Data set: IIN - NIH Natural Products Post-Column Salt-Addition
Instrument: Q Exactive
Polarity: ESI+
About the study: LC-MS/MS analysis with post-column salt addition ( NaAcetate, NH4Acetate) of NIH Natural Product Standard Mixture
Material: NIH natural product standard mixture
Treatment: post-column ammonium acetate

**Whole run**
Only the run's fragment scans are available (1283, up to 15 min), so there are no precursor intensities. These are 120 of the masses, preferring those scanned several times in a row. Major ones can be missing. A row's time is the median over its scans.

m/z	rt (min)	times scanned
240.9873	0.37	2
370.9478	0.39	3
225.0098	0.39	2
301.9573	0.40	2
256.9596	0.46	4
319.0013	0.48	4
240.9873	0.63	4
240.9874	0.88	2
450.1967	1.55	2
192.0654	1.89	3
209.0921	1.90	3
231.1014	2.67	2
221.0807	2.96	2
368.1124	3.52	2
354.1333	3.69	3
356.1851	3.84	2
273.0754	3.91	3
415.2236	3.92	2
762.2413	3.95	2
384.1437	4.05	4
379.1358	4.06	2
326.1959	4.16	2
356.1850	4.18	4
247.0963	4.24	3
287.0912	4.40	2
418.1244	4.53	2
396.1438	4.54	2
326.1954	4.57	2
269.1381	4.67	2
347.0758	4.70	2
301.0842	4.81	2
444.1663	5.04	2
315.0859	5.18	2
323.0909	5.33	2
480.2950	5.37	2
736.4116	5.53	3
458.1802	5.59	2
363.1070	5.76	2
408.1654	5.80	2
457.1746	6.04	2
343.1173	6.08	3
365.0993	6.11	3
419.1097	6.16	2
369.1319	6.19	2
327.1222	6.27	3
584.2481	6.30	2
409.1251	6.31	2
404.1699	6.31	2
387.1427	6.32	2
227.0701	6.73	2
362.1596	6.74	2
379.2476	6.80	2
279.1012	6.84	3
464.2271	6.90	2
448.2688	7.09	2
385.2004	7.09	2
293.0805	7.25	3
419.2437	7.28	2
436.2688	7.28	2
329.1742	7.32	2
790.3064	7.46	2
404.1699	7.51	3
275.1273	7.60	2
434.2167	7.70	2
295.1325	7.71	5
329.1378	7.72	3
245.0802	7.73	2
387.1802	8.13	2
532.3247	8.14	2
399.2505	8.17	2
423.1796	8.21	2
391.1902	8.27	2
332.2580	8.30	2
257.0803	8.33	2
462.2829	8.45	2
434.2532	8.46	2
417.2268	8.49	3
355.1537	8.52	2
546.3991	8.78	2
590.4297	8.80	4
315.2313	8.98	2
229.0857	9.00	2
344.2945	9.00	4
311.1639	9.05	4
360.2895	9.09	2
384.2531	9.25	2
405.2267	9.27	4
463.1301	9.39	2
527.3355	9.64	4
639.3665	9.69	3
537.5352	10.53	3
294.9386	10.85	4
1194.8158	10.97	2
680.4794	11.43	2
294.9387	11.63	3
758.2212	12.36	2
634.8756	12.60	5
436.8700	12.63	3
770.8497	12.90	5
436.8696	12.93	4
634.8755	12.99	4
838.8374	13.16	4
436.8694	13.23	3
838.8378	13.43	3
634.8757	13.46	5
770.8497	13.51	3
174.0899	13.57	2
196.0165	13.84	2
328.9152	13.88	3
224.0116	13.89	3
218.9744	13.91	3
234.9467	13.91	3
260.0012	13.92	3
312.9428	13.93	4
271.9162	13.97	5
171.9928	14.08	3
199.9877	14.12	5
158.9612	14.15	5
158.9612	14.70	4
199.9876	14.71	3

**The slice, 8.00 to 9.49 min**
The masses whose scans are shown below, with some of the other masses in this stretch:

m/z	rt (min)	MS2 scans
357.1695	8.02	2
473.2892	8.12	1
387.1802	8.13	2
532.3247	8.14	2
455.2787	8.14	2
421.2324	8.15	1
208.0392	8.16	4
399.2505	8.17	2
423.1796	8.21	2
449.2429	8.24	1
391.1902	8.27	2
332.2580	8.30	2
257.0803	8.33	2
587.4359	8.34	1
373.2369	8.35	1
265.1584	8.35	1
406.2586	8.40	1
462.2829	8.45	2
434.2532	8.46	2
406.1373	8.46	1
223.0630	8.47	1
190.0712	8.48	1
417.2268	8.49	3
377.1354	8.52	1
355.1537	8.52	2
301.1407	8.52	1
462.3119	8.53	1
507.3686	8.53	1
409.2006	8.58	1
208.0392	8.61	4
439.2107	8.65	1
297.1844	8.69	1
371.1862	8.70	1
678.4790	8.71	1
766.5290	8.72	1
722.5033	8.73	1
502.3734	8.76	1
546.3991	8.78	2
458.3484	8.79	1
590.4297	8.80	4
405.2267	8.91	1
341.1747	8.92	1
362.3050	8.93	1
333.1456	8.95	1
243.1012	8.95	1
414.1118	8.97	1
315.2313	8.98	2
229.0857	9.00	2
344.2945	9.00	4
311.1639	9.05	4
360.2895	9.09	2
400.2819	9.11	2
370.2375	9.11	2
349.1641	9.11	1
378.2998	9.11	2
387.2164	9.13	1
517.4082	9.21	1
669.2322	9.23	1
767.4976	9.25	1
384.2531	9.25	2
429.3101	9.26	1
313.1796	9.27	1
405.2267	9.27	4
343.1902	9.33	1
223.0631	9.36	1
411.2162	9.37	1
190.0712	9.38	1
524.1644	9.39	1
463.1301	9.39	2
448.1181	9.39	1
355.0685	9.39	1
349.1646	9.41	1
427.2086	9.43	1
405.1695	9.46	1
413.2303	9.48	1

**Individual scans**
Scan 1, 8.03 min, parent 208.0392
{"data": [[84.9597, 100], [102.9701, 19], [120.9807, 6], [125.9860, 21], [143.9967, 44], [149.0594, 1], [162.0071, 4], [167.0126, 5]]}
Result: Probably not a sample metabolite as such: calcium adduct ion, CaC7H10N3O2+. Estimated probability 0.80.

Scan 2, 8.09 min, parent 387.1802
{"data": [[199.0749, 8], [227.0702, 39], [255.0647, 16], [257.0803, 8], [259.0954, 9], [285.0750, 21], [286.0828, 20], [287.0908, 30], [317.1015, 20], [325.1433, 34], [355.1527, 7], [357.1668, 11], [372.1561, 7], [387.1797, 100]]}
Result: C22H27O6+; most likely C22H26O6 as [M+H]+. No structure assigned. Estimated probability 0.97. Likely class: Tannins.
Annotated peaks:
- m/z 387.1797 precursor
- m/z 372.1561 C21H24O6+•
- m/z 355.1527 C21H23O5+ loss of CH4O
- m/z 325.1433 C20H21O4+ loss of C2H6O2
- m/z 317.1015 C17H17O6+ loss of C5H10
- m/z 287.0908 C16H15O5+ loss of C6H12O
- m/z 286.0828 C16H14O5+•
- m/z 285.0750 C16H13O5+ loss of C6H14O
- m/z 259.0954 C15H15O4+ loss of C7H12O2
- m/z 257.0803 C15H13O4+ loss of C7H14O2
- m/z 255.0647 C15H11O4+ loss of C7H16O2
- m/z 227.0702 C14H11O3+ loss of C8H16O3
- m/z 199.0749 C13H11O2+ loss of C9H16O4
Candidates for C22H26O6 [M+H]+, with the chance of each:
- Gomisin L2, COc1c(O)cc2c(c1OC)-c1c(cc3c(c1OC)OCO3)CC(C)C(C)C2: 0.18
- (+)Gomisin-M2, COc1cc2c(c(OC)c1OC)-c1c(cc3c(c1O)OCO3)CC(C)C(C)C2: 0.10
- Schisanhenol B, COc1cc2c(c(O)c1OC)-c1c(cc3c(c1OC)OCO3)CC(C)C(C)C2: 0.08
- not listed: 0.64

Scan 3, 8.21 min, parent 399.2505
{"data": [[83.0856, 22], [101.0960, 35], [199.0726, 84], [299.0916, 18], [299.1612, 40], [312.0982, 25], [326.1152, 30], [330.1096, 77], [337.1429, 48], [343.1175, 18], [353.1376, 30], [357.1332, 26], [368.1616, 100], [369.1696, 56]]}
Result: Tentative composition C18H40O7P+. Much of the strong signal is not assigned to this ion.

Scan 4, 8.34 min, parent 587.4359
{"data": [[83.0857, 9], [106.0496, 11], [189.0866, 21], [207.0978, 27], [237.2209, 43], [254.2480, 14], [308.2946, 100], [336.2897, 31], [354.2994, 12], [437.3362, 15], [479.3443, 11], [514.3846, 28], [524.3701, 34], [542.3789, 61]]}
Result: Precursor loses C2H7N to 542.3789. Fragments with one fitting formula: 106.0496 C3H8NO3+, 83.0857 C6H11+. Candidate ion formulas, none certain: C30H59N4O7+ 0.09.

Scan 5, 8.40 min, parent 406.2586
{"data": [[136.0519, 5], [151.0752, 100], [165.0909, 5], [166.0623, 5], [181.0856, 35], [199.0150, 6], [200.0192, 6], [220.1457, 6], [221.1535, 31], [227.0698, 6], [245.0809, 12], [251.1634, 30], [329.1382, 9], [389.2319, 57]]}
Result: [M+NH4]+ of C23H32O5, probably COc1ccc(CC(C)C(C)Cc2cc(OC)c(OC)c(OC)c2)cc1OC. Estimated probability 0.75. Likely class: Dibenzylbutane lignans.
Annotated peaks:
- m/z 389.2319 C23H33O5+ loss of NH3
- m/z 251.1634 C15H23O3+ loss of C8H13NO2
- m/z 221.1535 C14H21O2+ loss of C9H15NO3
- m/z 181.0856 C10H13O3+
- m/z 165.0909 C10H13O2+
- m/z 151.0752 C9H11O2+
Candidates for C23H32O5 [M+NH4]+, with the chance of each:
- COc1ccc(CC(C)C(C)Cc2cc(OC)c(OC)c(OC)c2)cc1OC: 0.75
- not listed: 0.25

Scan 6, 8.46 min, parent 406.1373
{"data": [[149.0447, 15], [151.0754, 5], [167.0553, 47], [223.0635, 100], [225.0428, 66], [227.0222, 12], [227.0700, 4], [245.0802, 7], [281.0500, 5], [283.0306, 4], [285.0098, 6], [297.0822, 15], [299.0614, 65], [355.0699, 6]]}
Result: Likely siloxane background ion. Estimated probability 0.95.

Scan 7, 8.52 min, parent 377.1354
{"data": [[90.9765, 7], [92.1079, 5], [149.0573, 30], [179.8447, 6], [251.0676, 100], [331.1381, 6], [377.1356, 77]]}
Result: Tentative composition C21H22NaO5+. Estimated probability 0.73.
Annotated peaks:
- m/z 377.1356 precursor
- m/z 251.0676 C14H12NaO3+ loss of C7H10O2
- m/z 149.0573 C7H10NaO2+

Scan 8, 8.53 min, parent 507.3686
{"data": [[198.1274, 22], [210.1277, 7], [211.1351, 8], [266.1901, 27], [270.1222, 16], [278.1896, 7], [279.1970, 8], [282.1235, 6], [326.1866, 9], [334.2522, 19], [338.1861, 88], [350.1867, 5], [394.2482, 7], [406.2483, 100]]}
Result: Candidate ion formulas, none certain: C31H47N4O2+ 0.26.

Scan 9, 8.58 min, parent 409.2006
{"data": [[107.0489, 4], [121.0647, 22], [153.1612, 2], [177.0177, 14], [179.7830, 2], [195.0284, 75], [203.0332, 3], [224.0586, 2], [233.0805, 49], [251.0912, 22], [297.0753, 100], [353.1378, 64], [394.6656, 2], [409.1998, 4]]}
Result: [M+H]+ of C25H28O5, probably 6,8-Diprenylnaringenin, CC(C)=CCc1c(O)c(CC=C(C)C)c2c(c1O)C(=O)CC(c1ccc(O)cc1)O2. Estimated probability 0.72.
Annotated peaks:
- m/z 409.1998 precursor
- m/z 353.1378 C21H21O5+ loss of C4H8
- m/z 297.0753 C17H13O5+ loss of C8H16
- m/z 251.0912 C13H15O5+ loss of C12H14
- m/z 233.0805 C13H13O4+ loss of C12H16O
- m/z 195.0284 C9H7O5+
- m/z 177.0177 C9H5O4+
- m/z 121.0647 C8H9O+
Candidates for C25H28O5 [M+H]+, with the chance of each:
- 6,8-Diprenylnaringenin, CC(C)=CCc1c(O)c(CC=C(C)C)c2c(c1O)C(=O)CC(c1ccc(O)cc1)O2: 0.72
- CC(C)=CCc1c(O)c(CC=C(C)C)c2c(c1O)C(=O)C(c1ccc(O)cc1)CO2: 0.06
- not listed: 0.22

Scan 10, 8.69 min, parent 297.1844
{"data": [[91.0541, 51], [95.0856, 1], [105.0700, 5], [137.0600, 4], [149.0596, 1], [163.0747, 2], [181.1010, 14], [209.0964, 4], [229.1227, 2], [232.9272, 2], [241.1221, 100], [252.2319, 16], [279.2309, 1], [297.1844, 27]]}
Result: Tentatively 3-methoxy-5-(2-phenylethyl)-2-prenylphenol, COc1cc(CCc2ccccc2)cc(O)c1CC=C(C)C (C20H24O2, [M+H]+). Estimated probability 0.60. Likely class: Stilbenes.
Annotated peaks:
- m/z 297.1844 precursor
- m/z 241.1221 C16H17O2+ loss of C4H8
- m/z 209.0964 C15H13O+ loss of C5H12O
- m/z 181.1010 C14H13+ loss of C6H12O2
- m/z 137.0600 C8H9O2+ loss of C12H16
- m/z 105.0700 C8H9+ loss of C12H16O2
- m/z 91.0541 C7H7+
Candidates for C20H24O2 [M+H]+, with the chance of each:
- 3-methoxy-5-(2-phenylethyl)-2-prenylphenol, COc1cc(CCc2ccccc2)cc(O)c1CC=C(C)C: 0.60
- COc1cc(CCc2ccccc2)c2c(c1)OC(C)(C)CC2: 0.03
- not listed: 0.37

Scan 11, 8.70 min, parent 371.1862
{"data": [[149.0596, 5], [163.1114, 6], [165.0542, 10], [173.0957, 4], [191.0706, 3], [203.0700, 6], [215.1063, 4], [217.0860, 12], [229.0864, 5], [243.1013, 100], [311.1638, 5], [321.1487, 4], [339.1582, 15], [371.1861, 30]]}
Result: C22H27O5+; most likely C22H26O5 as [M+H]+. No structure assigned. Estimated probability 0.82.
Annotated peaks:
- m/z 371.1861 precursor
- m/z 339.1582 C21H23O4+ loss of CH4O
- m/z 311.1638 C20H23O3+ loss of C2H4O2
- m/z 243.1013 C15H15O3+ loss of C7H12O2
- m/z 229.0864 C14H13O3+ loss of C8H14O2
- m/z 217.0860 C13H13O3+ loss of C9H14O2
- m/z 203.0700 C12H11O3+ loss of C10H16O2
- m/z 173.0957 C12H13O+ loss of C10H14O4
- m/z 165.0542 C9H9O3+
- m/z 163.1114 C11H15O+
- m/z 149.0596 C9H9O2+

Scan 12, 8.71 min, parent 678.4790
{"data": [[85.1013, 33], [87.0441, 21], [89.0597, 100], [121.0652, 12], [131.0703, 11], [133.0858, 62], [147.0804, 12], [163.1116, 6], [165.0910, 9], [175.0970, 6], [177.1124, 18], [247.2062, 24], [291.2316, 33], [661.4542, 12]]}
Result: Tentatively CCCCCCCCCc1ccc(OCCOCCOCCOCCOCCOCCOCCOCCOCCOCCO)cc1 or a related isomer (C35H64O11, [M+NH4]+). Estimated probability 0.52.
Annotated peaks:
- m/z 291.2316 C19H31O2+
- m/z 247.2062 C17H27O+
- m/z 177.1124 C8H17O4+
- m/z 175.0970 C8H15O4+
- m/z 165.0910 C10H13O2+
- m/z 163.1116 C11H15O+
- m/z 147.0804 C10H11O+
- m/z 133.0858 C6H13O3+
- m/z 131.0703 C6H11O3+
- m/z 121.0652 C8H9O+
- m/z 89.0597 C4H9O2+
- m/z 87.0441 C4H7O2+
- m/z 85.1013 C6H13+
Candidates for C35H64O11 [M+NH4]+, with the chance of each:
- CCCCCCCCCc1ccc(OCCOCCOCCOCCOCCOCCOCCOCCOCCOCCO)cc1: 0.17
- CCCCCCC(C)(C)c1ccc(OCCOCCOCCOCCOCCOCCOCCOCCOCCOCCO)cc1: 0.14
- CC(C)CC(C)CC(C)c1ccc(OCCOCCOCCOCCOCCOCCOCCOCCOCCOCCO)cc1: 0.06
- not listed: 0.63

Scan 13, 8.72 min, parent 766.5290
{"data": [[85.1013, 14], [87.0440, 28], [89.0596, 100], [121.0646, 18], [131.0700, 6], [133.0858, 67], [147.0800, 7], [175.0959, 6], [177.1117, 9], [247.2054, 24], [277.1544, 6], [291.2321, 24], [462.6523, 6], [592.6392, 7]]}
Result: Tentatively CCCCCCCCCc1ccc(OCCOCCOCCOCCOCCOCCOCCOCCOCCOCCOCCOCCO)cc1 or a related isomer (C39H72O13, [M+NH4]+). Estimated probability 0.52.
Annotated peaks:
- m/z 291.2321 C19H31O2+
- m/z 247.2054 C17H27O+
- m/z 177.1117 C8H17O4+
- m/z 175.0959 C8H15O4+
- m/z 147.0800 C10H11O+
- m/z 133.0858 C6H13O3+
- m/z 131.0700 C6H11O3+
- m/z 121.0646 C8H9O+
- m/z 89.0596 C4H9O2+
- m/z 87.0440 C4H7O2+
- m/z 85.1013 C6H13+
Candidates for C39H72O13 [M+NH4]+, with the chance of each:
- CCCCCCCCCc1ccc(OCCOCCOCCOCCOCCOCCOCCOCCOCCOCCOCCOCCO)cc1: 0.33
- CCCCCCC(C)(C)c1ccc(OCCOCCOCCOCCOCCOCCOCCOCCOCCOCCOCCOCCO)cc1: 0.04
- not listed: 0.63

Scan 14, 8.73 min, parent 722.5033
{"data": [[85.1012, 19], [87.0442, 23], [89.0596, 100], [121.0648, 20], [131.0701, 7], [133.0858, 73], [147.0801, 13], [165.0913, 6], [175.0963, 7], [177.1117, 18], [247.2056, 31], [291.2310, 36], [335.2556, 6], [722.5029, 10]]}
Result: Tentatively CCCCCCCCCc1ccc(OCCOCCOCCOCCOCCOCCOCCOCCOCCOCCOCCO)cc1 or a related isomer (C37H68O12, [M+NH4]+). Estimated probability 0.52. Likely class: Phenol ethers.
Annotated peaks:
- m/z 722.5029 precursor
- m/z 291.2310 C19H31O2+
- m/z 247.2056 C17H27O+
- m/z 177.1117 C8H17O4+
- m/z 175.0963 C8H15O4+
- m/z 165.0913 C10H13O2+
- m/z 147.0801 C10H11O+
- m/z 133.0858 C6H13O3+
- m/z 131.0701 C6H11O3+
- m/z 121.0648 C8H9O+
- m/z 89.0596 C4H9O2+
- m/z 87.0442 C4H7O2+
- m/z 85.1012 C6H13+
Candidates for C37H68O12 [M+NH4]+, with the chance of each:
- CCCCCCCCCc1ccc(OCCOCCOCCOCCOCCOCCOCCOCCOCCOCCOCCO)cc1: 0.37
- CCCCCCC(C)(C)c1ccc(OCCOCCOCCOCCOCCOCCOCCOCCOCCOCCOCCO)cc1: 0.11
- CCC(C)CCC(CC)c1ccc(OCCOCCOCCOCCOCCOCCOCCOCCOCCOCCOCCO)cc1: 0.06
- not listed: 0.46

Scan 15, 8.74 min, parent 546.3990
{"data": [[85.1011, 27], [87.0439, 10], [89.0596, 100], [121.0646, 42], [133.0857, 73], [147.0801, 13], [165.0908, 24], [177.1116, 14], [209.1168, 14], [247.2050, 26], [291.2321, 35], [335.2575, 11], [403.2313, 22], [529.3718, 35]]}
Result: Tentatively CCCCCCCCCc1ccc(OCCOCCOCCOCCOCCOCCOCCO)cc1 or a related isomer (C29H52O8, [M+NH4]+). Estimated probability 0.52. Likely class: Benzene and substituted derivatives.
Annotated peaks:
- m/z 529.3718 C29H53O8+ loss of NH3
- m/z 403.2313 C20H35O8+ loss of C9H21N
- m/z 291.2321 C19H31O2+
- m/z 247.2050 C17H27O+
- m/z 209.1168 C12H17O3+
- m/z 165.0908 C10H13O2+
- m/z 147.0801 C10H11O+
- m/z 121.0646 C8H9O+
- m/z 87.0439 C4H7O2+
- m/z 85.1011 C6H13+
Candidates for C29H52O8 [M+NH4]+, with the chance of each:
- CCCCCCCCCc1ccc(OCCOCCOCCOCCOCCOCCOCCO)cc1: 0.22
- CCCCCCC(C)(C)c1ccc(OCCOCCOCCOCCOCCOCCOCCO)cc1: 0.18
- not listed: 0.60

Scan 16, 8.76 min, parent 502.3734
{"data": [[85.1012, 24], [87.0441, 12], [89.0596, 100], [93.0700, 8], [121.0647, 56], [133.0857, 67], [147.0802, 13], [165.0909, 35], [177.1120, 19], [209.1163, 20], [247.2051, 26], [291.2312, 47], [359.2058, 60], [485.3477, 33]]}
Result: C27H52NO7+; most likely C27H48O7 as [M+NH4]+. No structure assigned. Estimated probability 1.00. Likely class: Benzene and substituted derivatives.
Annotated peaks:
- m/z 485.3477 C27H49O7+ loss of NH3
- m/z 359.2058 C18H31O7+ loss of C9H21N
- m/z 247.2051 C17H27O+
- m/z 209.1163 C12H17O3+
- m/z 165.0909 C10H13O2+
- m/z 147.0802 C10H11O+
- m/z 121.0647 C8H9O+
- m/z 93.0700 C7H9+
- m/z 87.0441 C4H7O2+
- m/z 85.1012 C6H13+
Candidates for C27H48O7 [M+NH4]+, with the chance of each:
- CCCCCCC(C)(C)c1ccc(OCCOCCOCCOCCOCCOCCO)cc1: 0.21
- CCCCCCCCCc1ccc(OCCOCCOCCOCCOCCOCCO)cc1: 0.14
- not listed: 0.65

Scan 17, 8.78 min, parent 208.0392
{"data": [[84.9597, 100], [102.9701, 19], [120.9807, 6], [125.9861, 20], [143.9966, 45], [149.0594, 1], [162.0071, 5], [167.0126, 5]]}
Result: Probably not a sample metabolite as such: calcium adduct ion, CaC7H10N3O2+. Estimated probability 0.80.

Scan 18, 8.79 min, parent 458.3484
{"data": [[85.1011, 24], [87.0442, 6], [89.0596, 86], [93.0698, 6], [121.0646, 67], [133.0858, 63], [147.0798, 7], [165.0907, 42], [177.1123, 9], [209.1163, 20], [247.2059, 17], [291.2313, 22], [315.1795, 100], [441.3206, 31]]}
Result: C25H48NO6+; most likely C25H44O6 as [M+NH4]+. No structure assigned. Estimated probability 1.00. Likely class: Benzene and substituted derivatives.
Annotated peaks:
- m/z 441.3206 C25H45O6+ loss of NH3
- m/z 315.1795 C16H27O6+ loss of C9H21N
- m/z 247.2059 C17H27O+
- m/z 209.1163 C12H17O3+
- m/z 165.0907 C10H13O2+
- m/z 147.0798 C10H11O+
- m/z 121.0646 C8H9O+
- m/z 93.0698 C7H9+
- m/z 87.0442 C4H7O2+
- m/z 85.1011 C6H13+
Candidates for C25H44O6 [M+NH4]+, with the chance of each:
- CCCCCCC(C)(C)c1ccc(OCCOCCOCCOCCOCCO)cc1: 0.28
- CCCCCCCCCc1ccc(OCCOCCOCCOCCOCCO)cc1: 0.14
- not listed: 0.58

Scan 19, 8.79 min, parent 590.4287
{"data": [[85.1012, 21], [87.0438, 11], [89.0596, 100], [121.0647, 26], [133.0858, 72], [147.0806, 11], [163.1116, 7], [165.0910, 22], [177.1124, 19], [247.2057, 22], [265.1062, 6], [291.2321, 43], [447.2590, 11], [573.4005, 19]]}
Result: Fragments with one fitting formula: 165.0910 C10H13O2+, 163.1116 C11H15O+, 133.0858 C6H13O3+, 121.0647 C8H9O+, 89.0596 C4H9O2+, 87.0438 C4H7O2+, 85.1012 C6H13+.

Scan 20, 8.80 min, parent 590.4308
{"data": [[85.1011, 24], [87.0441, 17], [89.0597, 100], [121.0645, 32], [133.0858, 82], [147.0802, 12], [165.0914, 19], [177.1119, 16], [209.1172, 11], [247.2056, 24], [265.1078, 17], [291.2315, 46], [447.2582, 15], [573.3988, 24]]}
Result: Fragments with one fitting formula: 133.0858 C6H13O3+, 121.0645 C8H9O+, 89.0597 C4H9O2+, 87.0441 C4H7O2+, 85.1011 C6H13+.

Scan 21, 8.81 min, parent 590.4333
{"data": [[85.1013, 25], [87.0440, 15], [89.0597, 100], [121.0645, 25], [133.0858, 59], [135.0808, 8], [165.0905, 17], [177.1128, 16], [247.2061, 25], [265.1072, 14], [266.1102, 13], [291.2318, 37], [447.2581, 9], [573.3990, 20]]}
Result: Fragments with one fitting formula: 135.0808 C9H11O+, 133.0858 C6H13O3+, 121.0645 C8H9O+, 89.0597 C4H9O2+, 87.0440 C4H7O2+, 85.1013 C6H13+.

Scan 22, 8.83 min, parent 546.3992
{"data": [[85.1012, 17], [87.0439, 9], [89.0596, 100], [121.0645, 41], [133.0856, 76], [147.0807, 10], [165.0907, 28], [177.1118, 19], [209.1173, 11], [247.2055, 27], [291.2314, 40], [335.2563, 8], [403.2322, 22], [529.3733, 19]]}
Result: Tentatively CCCCCCCCCc1ccc(OCCOCCOCCOCCOCCOCCOCCO)cc1 or a related isomer (C29H52O8, [M+NH4]+). Estimated probability 0.52.
Annotated peaks:
- m/z 529.3733 C29H53O8+ loss of NH3
- m/z 403.2322 C20H35O8+ loss of C9H21N
- m/z 291.2314 C19H31O2+
- m/z 247.2055 C17H27O+
- m/z 209.1173 C12H17O3+
- m/z 165.0907 C10H13O2+
- m/z 147.0807 C10H11O+
- m/z 121.0645 C8H9O+
- m/z 87.0439 C4H7O2+
- m/z 85.1012 C6H13+
Candidates for C29H52O8 [M+NH4]+, with the chance of each:
- CCCCCCCCCc1ccc(OCCOCCOCCOCCOCCOCCOCCO)cc1: 0.22
- CCCCCCC(C)(C)c1ccc(OCCOCCOCCOCCOCCOCCOCCO)cc1: 0.18
- not listed: 0.60

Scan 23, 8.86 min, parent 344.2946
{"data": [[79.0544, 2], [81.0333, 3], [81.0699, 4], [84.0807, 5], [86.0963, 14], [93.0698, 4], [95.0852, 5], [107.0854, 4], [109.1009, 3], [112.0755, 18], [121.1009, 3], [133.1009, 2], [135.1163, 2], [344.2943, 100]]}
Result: Tentatively the lipid FA 18:4 amide of piperidine (C23H37NO, [M+H]+). Estimated probability 0.69.
Annotated peaks:
- m/z 344.2943 precursor
- m/z 135.1163 C10H15+
- m/z 133.1009 C10H13+
- m/z 121.1009 C9H13+
- m/z 112.0755 C6H10NO+
- m/z 109.1009 C8H13+
- m/z 107.0854 C8H11+
- m/z 95.0852 C7H11+
- m/z 93.0698 C7H9+
- m/z 86.0963 C5H12N+
- m/z 84.0807 C5H10N+
- m/z 81.0699 C6H9+
- m/z 81.0333 C5H5O+
- m/z 79.0544 C6H7+

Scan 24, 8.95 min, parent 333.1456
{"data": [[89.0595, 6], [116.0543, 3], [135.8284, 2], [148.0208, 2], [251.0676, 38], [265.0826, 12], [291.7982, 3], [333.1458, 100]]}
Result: [M+Na]+ of C20H22O3, probably C=CC1(C)CC(C=C(C)C)Oc2c1c(=O)oc1cccc(C)c21. Estimated probability 0.71.
Annotated peaks:
- m/z 333.1458 precursor
- m/z 265.0826 C15H14NaO3+ loss of C5H8
- m/z 251.0676 C14H12NaO3+ loss of C6H10
Candidates for C20H22O3 [M+Na]+, with the chance of each:
- C=CC1(C)CC(C=C(C)C)Oc2c1c(=O)oc1cccc(C)c21: 0.71
- C=CC1(CCC=C(C)C)COc2c1c(=O)oc1cccc(C)c21: 0.07
- not listed: 0.22

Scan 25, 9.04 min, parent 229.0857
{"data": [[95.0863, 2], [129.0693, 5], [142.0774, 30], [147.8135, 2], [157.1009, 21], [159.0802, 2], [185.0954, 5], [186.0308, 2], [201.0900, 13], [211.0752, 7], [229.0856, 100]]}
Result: Tentatively trioxsalen, Cc1cc2cc3c(C)cc(=O)oc3c(C)c2o1 or a related isomer (C14H12O3, [M+H]+). Estimated probability 0.63. Likely class: Coumarins and derivatives.
Annotated peaks:
- m/z 229.0856 precursor
- m/z 211.0752 C14H11O2+ loss of H2O
- m/z 201.0900 C13H13O2+ loss of CO
- m/z 185.0954 C13H13O+ loss of CO2
- m/z 159.0802 C11H11O+ loss of C3H2O2
- m/z 157.1009 C12H13+ loss of C2O3
- m/z 142.0774 C11H10+•
- m/z 129.0693 C10H9+ loss of C4H4O3
Candidates for C14H12O3 [M+H]+, with the chance of each:
- trioxsalen, Cc1cc2cc3c(C)cc(=O)oc3c(C)c2o1: 0.28
- 4,10-dimethyl-2H-pyrano[3,2-c]chromen-5-one, CC1=CCOc2c1c(=O)oc1cccc(C)c21: 0.04
- not listed: 0.68

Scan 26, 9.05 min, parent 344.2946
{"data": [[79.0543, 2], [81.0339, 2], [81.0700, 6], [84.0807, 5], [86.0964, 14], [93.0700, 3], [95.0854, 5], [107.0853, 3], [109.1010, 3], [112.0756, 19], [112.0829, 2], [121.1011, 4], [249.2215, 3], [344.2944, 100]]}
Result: Probably FA 18:4 amide of piperidine, C23H37NO, as [M+H]+. Estimated probability 0.73.
Annotated peaks:
- m/z 344.2944 precursor
- m/z 249.2215 C17H29O+ loss of C6H9N
- m/z 121.1011 C9H13+
- m/z 112.0756 C6H10NO+
- m/z 109.1010 C8H13+
- m/z 107.0853 C8H11+
- m/z 95.0854 C7H11+
- m/z 93.0700 C7H9+
- m/z 86.0964 C5H12N+
- m/z 84.0807 C5H10N+
- m/z 81.0700 C6H9+
- m/z 81.0339 C5H5O+
- m/z 79.0543 C6H7+

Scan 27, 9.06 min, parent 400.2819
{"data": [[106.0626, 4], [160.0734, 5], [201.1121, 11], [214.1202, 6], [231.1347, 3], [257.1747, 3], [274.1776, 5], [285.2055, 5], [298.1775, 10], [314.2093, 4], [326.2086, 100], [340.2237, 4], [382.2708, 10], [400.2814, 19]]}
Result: Tentatively the lipid FA 18:3;O2 amide of piperidine (C23H39NO3, [M+Na]+). Another ion of the same compound would help confirm this. Estimated probability 0.54.
Annotated peaks:
- m/z 400.2814 precursor
- m/z 382.2708 C23H37NNaO2+ loss of H2O
- m/z 326.2086 C19H29NNaO2+ loss of C4H10O
- m/z 314.2093 C18H29NNaO2+ loss of C5H10O
- m/z 298.1775 C17H25NNaO2+ loss of C6H14O
- m/z 274.1776 C15H25NNaO2+ loss of C8H14O
- m/z 214.1202 C12H17NNaO+ loss of C11H22O2
- m/z 201.1121 C11H16NNaO+•
- m/z 160.0734 C8H11NNaO+
- m/z 106.0626 C5H9NNa+

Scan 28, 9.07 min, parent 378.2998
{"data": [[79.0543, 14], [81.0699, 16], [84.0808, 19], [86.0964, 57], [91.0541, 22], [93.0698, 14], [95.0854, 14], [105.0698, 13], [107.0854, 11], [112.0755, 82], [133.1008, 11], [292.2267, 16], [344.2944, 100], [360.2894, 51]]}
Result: Comes out with scan 27, and the two masses fit one molecule, C23H39NO3, as [M+Na]+ there and [M+H]+ here. That would make the ion C23H40NO3+.
Annotated peaks:
- m/z 360.2894 C23H38NO2+ loss of H2O
- m/z 292.2267 C18H30NO2+ loss of C5H10O
- m/z 133.1008 C10H13+
- m/z 112.0755 C6H10NO+
- m/z 107.0854 C8H11+
- m/z 105.0698 C8H9+
- m/z 95.0854 C7H11+
- m/z 93.0698 C7H9+
- m/z 91.0541 C7H7+
- m/z 86.0964 C5H12N+
- m/z 84.0808 C5H10N+
- m/z 81.0699 C6H9+
- m/z 79.0543 C6H7+

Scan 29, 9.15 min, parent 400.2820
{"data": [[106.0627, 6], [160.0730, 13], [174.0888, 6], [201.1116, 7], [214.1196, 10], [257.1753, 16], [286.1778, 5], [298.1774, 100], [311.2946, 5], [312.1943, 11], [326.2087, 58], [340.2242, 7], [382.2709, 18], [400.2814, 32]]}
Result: Tentatively the lipid FA 18:3;O2 amide of piperidine (C23H39NO3, [M+Na]+). Another ion of the same compound would help confirm this. Estimated probability 0.54.
Annotated peaks:
- m/z 400.2814 precursor
- m/z 382.2709 C23H37NNaO2+ loss of H2O
- m/z 340.2242 C20H31NNaO2+ loss of C3H8O
- m/z 326.2087 C19H29NNaO2+ loss of C4H10O
- m/z 298.1774 C17H25NNaO2+ loss of C6H14O
- m/z 286.1778 C16H25NNaO2+ loss of C7H14O
- m/z 257.1753 C15H24NNaO+•
- m/z 214.1196 C12H17NNaO+ loss of C11H22O2
- m/z 174.0888 C9H13NNaO+
- m/z 160.0730 C8H11NNaO+
- m/z 106.0627 C5H9NNa+

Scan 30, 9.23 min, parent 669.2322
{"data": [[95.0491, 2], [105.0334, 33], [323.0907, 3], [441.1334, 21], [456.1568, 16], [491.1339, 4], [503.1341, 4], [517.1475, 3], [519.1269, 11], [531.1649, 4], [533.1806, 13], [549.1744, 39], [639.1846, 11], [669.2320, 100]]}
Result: Candidate ion formulas, none certain: C38H37O11+ 0.83. The first would be C38H36O11 as [M+H]+. Assuming C38H37O11+: fragment formulas: 639.1846 C36H31O11+, 549.1744 C30H29O10+, 533.1806 C30H29O9+, 531.1649 C30H27O9+, 519.1269 C28H23O10+, 517.1475 C29H25O9+, 503.1341 C28H23O9+, 491.1339 C27H23O9+, 441.1334 C27H21O6+, 323.0907 C19H15O5+, 105.0334 C7H5O+, 95.0491 C6H7O+.

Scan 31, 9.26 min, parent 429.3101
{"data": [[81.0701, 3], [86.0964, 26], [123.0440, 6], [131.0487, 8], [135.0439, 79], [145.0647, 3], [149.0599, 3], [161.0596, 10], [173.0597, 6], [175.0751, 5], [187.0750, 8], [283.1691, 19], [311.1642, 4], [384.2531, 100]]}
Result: Tentative composition C26H41N2O3+. Estimated probability 0.54.
Annotated peaks:
- m/z 384.2531 C24H34NO3+ loss of C2H7N
- m/z 283.1691 C19H23O2+ loss of C7H18N2O
- m/z 187.0750 C12H11O2+
- m/z 175.0751 C11H11O2+
- m/z 173.0597 C11H9O2+
- m/z 161.0596 C10H9O2+
- m/z 135.0439 C8H7O2+
- m/z 131.0487 C9H7O+
- m/z 123.0440 C7H7O2+
- m/z 86.0964 C5H12N+

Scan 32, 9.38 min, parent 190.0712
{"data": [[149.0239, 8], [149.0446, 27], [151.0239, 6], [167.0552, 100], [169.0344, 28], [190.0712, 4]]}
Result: Likely siloxane background ion. Estimated probability 0.95.

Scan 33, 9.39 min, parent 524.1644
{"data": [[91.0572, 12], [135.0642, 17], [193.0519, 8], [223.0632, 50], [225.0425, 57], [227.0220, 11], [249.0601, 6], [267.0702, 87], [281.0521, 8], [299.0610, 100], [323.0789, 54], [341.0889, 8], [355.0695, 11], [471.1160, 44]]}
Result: Likely siloxane background ion. Estimated probability 0.95.

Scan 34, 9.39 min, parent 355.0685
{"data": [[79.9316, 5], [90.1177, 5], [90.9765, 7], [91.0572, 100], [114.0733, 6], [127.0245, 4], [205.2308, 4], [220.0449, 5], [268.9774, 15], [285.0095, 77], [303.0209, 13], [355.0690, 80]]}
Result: Likely siloxane background ion. This scan alone may not settle the call. Estimated probability 0.93.

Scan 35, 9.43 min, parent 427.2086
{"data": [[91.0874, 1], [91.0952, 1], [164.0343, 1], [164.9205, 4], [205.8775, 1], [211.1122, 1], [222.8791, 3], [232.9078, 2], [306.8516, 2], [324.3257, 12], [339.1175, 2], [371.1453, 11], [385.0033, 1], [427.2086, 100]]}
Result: Tentative composition C23H32NaO6+.

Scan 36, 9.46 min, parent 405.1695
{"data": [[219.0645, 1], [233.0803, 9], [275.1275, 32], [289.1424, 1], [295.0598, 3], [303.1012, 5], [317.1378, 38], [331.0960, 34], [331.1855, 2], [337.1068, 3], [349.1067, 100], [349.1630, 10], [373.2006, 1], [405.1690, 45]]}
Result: [M+H]+ of C25H24O5; probably osajin, CC(C)=CCc1c2c(c3occ(-c4ccc(O)cc4)c(=O)c3c1O)C=CC(C)(C)O2 or a near isomer. Estimated probability 0.74. Likely class: Isoflavonoids.
Annotated peaks:
- m/z 405.1690 precursor
- m/z 349.1067 C21H17O5+ loss of C4H8
- m/z 331.0960 C21H15O4+ loss of C4H10O
- m/z 317.1378 C18H21O5+ loss of C7H4
- m/z 303.1012 C20H15O3+ loss of C5H10O2
- m/z 275.1275 C16H19O4+ loss of C9H6O
- m/z 233.0803 C13H13O4+ loss of C12H12O
Candidates for C25H24O5 [M+H]+, with the chance of each:
- osajin, CC(C)=CCc1c2c(c3occ(-c4ccc(O)cc4)c(=O)c3c1O)C=CC(C)(C)O2: 0.11
- Warangalone, CC(C)=CCc1c2c(c(O)c3c(=O)c(-c4ccc(O)cc4)coc13)C=CC(C)(C)O2: 0.03
- Isoosajin, CC1(C)C=Cc2c(c3c(c4c(=O)c(-c5ccc(O)cc5)coc24)OC(C)(C)CC3)O1: 0.03
- not listed: 0.83

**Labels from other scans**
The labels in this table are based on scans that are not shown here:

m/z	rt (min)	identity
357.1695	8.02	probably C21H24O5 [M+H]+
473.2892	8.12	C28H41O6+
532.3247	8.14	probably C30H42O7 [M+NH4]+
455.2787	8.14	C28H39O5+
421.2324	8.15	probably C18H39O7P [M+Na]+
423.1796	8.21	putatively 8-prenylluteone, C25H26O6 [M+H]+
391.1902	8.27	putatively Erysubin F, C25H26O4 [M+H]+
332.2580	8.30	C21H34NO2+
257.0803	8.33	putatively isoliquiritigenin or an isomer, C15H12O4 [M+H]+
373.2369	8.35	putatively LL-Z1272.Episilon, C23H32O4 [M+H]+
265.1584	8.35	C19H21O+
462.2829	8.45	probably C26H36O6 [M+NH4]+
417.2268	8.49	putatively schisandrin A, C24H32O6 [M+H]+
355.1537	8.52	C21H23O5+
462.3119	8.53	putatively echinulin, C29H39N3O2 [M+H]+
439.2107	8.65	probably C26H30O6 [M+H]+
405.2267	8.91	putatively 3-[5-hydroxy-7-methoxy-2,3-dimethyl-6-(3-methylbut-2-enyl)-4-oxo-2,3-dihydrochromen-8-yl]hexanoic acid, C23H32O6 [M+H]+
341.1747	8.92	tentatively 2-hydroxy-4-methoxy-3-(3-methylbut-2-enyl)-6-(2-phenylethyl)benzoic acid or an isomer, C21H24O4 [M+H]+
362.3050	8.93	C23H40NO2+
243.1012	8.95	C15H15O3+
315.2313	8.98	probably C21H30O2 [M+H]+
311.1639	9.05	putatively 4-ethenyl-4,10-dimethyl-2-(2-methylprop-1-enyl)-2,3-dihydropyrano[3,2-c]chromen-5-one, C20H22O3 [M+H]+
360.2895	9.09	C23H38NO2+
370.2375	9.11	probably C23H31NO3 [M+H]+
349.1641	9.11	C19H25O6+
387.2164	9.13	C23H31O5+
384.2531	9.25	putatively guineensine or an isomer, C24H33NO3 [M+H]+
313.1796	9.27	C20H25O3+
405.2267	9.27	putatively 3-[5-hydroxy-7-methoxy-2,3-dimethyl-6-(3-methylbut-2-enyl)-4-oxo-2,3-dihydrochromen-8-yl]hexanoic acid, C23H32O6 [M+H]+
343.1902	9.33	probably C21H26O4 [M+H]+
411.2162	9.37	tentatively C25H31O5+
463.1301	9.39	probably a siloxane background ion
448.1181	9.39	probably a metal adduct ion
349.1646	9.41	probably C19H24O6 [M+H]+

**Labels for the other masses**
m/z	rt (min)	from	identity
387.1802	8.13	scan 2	probably C22H26O6 [M+H]+
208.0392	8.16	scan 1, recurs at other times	probably a calcium adduct ion (perhaps background, or a peak's tail)
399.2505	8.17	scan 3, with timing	probably [M+H]+ of the molecule that gives 421.2324 (C18H39O7P)
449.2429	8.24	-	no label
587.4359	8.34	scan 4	no label
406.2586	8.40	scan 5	likely COc1ccc(CC(C)C(C)Cc2cc(OC)c(OC)c(OC)c2)cc1OC, C23H32O5 [M+NH4]+
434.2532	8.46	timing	probably [M+NH4]+ of the molecule that gives 417.2268 (putatively schisandrin A)
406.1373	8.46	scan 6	probably a siloxane background ion
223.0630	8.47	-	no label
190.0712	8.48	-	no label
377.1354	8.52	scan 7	tentatively C21H22NaO5+
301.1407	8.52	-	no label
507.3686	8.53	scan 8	no label
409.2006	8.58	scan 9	likely 6,8-Diprenylnaringenin, C25H28O5 [M+H]+
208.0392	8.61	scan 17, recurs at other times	probably a calcium adduct ion (perhaps background, or a peak's tail)
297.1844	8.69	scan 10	tentatively 3-methoxy-5-(2-phenylethyl)-2-prenylphenol, C20H24O2 [M+H]+
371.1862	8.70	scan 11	probably C22H26O5 [M+H]+
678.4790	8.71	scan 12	tentatively CCCCCCCCCc1ccc(OCCOCCOCCOCCOCCOCCOCCOCCOCCOCCO)cc1 or an isomer, C35H64O11 [M+NH4]+, usually a lab contaminant
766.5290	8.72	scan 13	tentatively CCCCCCCCCc1ccc(OCCOCCOCCOCCOCCOCCOCCOCCOCCOCCOCCOCCO)cc1 or an isomer, C39H72O13 [M+NH4]+, usually a lab contaminant
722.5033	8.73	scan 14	tentatively CCCCCCCCCc1ccc(OCCOCCOCCOCCOCCOCCOCCOCCOCCOCCOCCO)cc1 or an isomer, C37H68O12 [M+NH4]+, usually a lab contaminant
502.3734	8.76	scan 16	probably C27H48O7 [M+NH4]+
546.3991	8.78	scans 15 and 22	tentatively CCCCCCCCCc1ccc(OCCOCCOCCOCCOCCOCCOCCO)cc1 or an isomer, C29H52O8 [M+NH4]+, usually a lab contaminant
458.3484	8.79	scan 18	probably C25H44O6 [M+NH4]+
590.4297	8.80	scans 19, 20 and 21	no label
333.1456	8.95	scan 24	likely C=CC1(C)CC(C=C(C)C)Oc2c1c(=O)oc1cccc(C)c21, C20H22O3 [M+Na]+
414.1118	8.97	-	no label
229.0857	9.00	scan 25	tentatively trioxsalen or an isomer, C14H12O3 [M+H]+
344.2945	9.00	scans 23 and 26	likely FA 18:4 amide of piperidine, C23H37NO [M+H]+
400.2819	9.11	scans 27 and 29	tentatively FA 18:3;O2 amide of piperidine, C23H39NO3 [M+Na]+
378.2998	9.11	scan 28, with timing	probably [M+H]+ of the molecule that gives 400.2819 (tentatively FA 18:3;O2 amide of piperidine)
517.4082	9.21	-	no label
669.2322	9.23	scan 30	no label
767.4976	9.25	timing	probably [2M+H]+ of the molecule that gives 384.2531 (putatively guineensine or an isomer)
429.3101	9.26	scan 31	tentatively C26H41N2O3+
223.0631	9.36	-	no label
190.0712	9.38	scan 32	probably a siloxane background ion
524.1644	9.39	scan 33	probably a siloxane background ion
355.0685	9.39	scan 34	probably a siloxane background ion
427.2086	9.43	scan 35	tentatively C23H32NaO6+
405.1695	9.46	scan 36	likely osajin or an isomer, C25H24O5 [M+H]+
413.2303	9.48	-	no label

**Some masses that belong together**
- At 8.15 min, 2 masses probably come from one molecule, C18H39O7P: 421.2324 [M+Na]+ and 399.2505 [M+H]+.
- At 8.49 min, 2 masses probably come from one molecule, putatively schisandrin A (C24H32O6): 417.2268 [M+H]+ and 434.2532 [M+NH4]+.
- At 9.11 min, 2 masses probably come from one molecule, tentatively FA 18:3;O2 amide of piperidine (C23H39NO3): 400.2819 [M+Na]+ and 378.2998 [M+H]+.
- At 9.25 min, 2 masses probably come from one molecule, putatively guineensine or an isomer (C24H33NO3): 384.2531 [M+H]+ and 767.4976 [2M+H]+.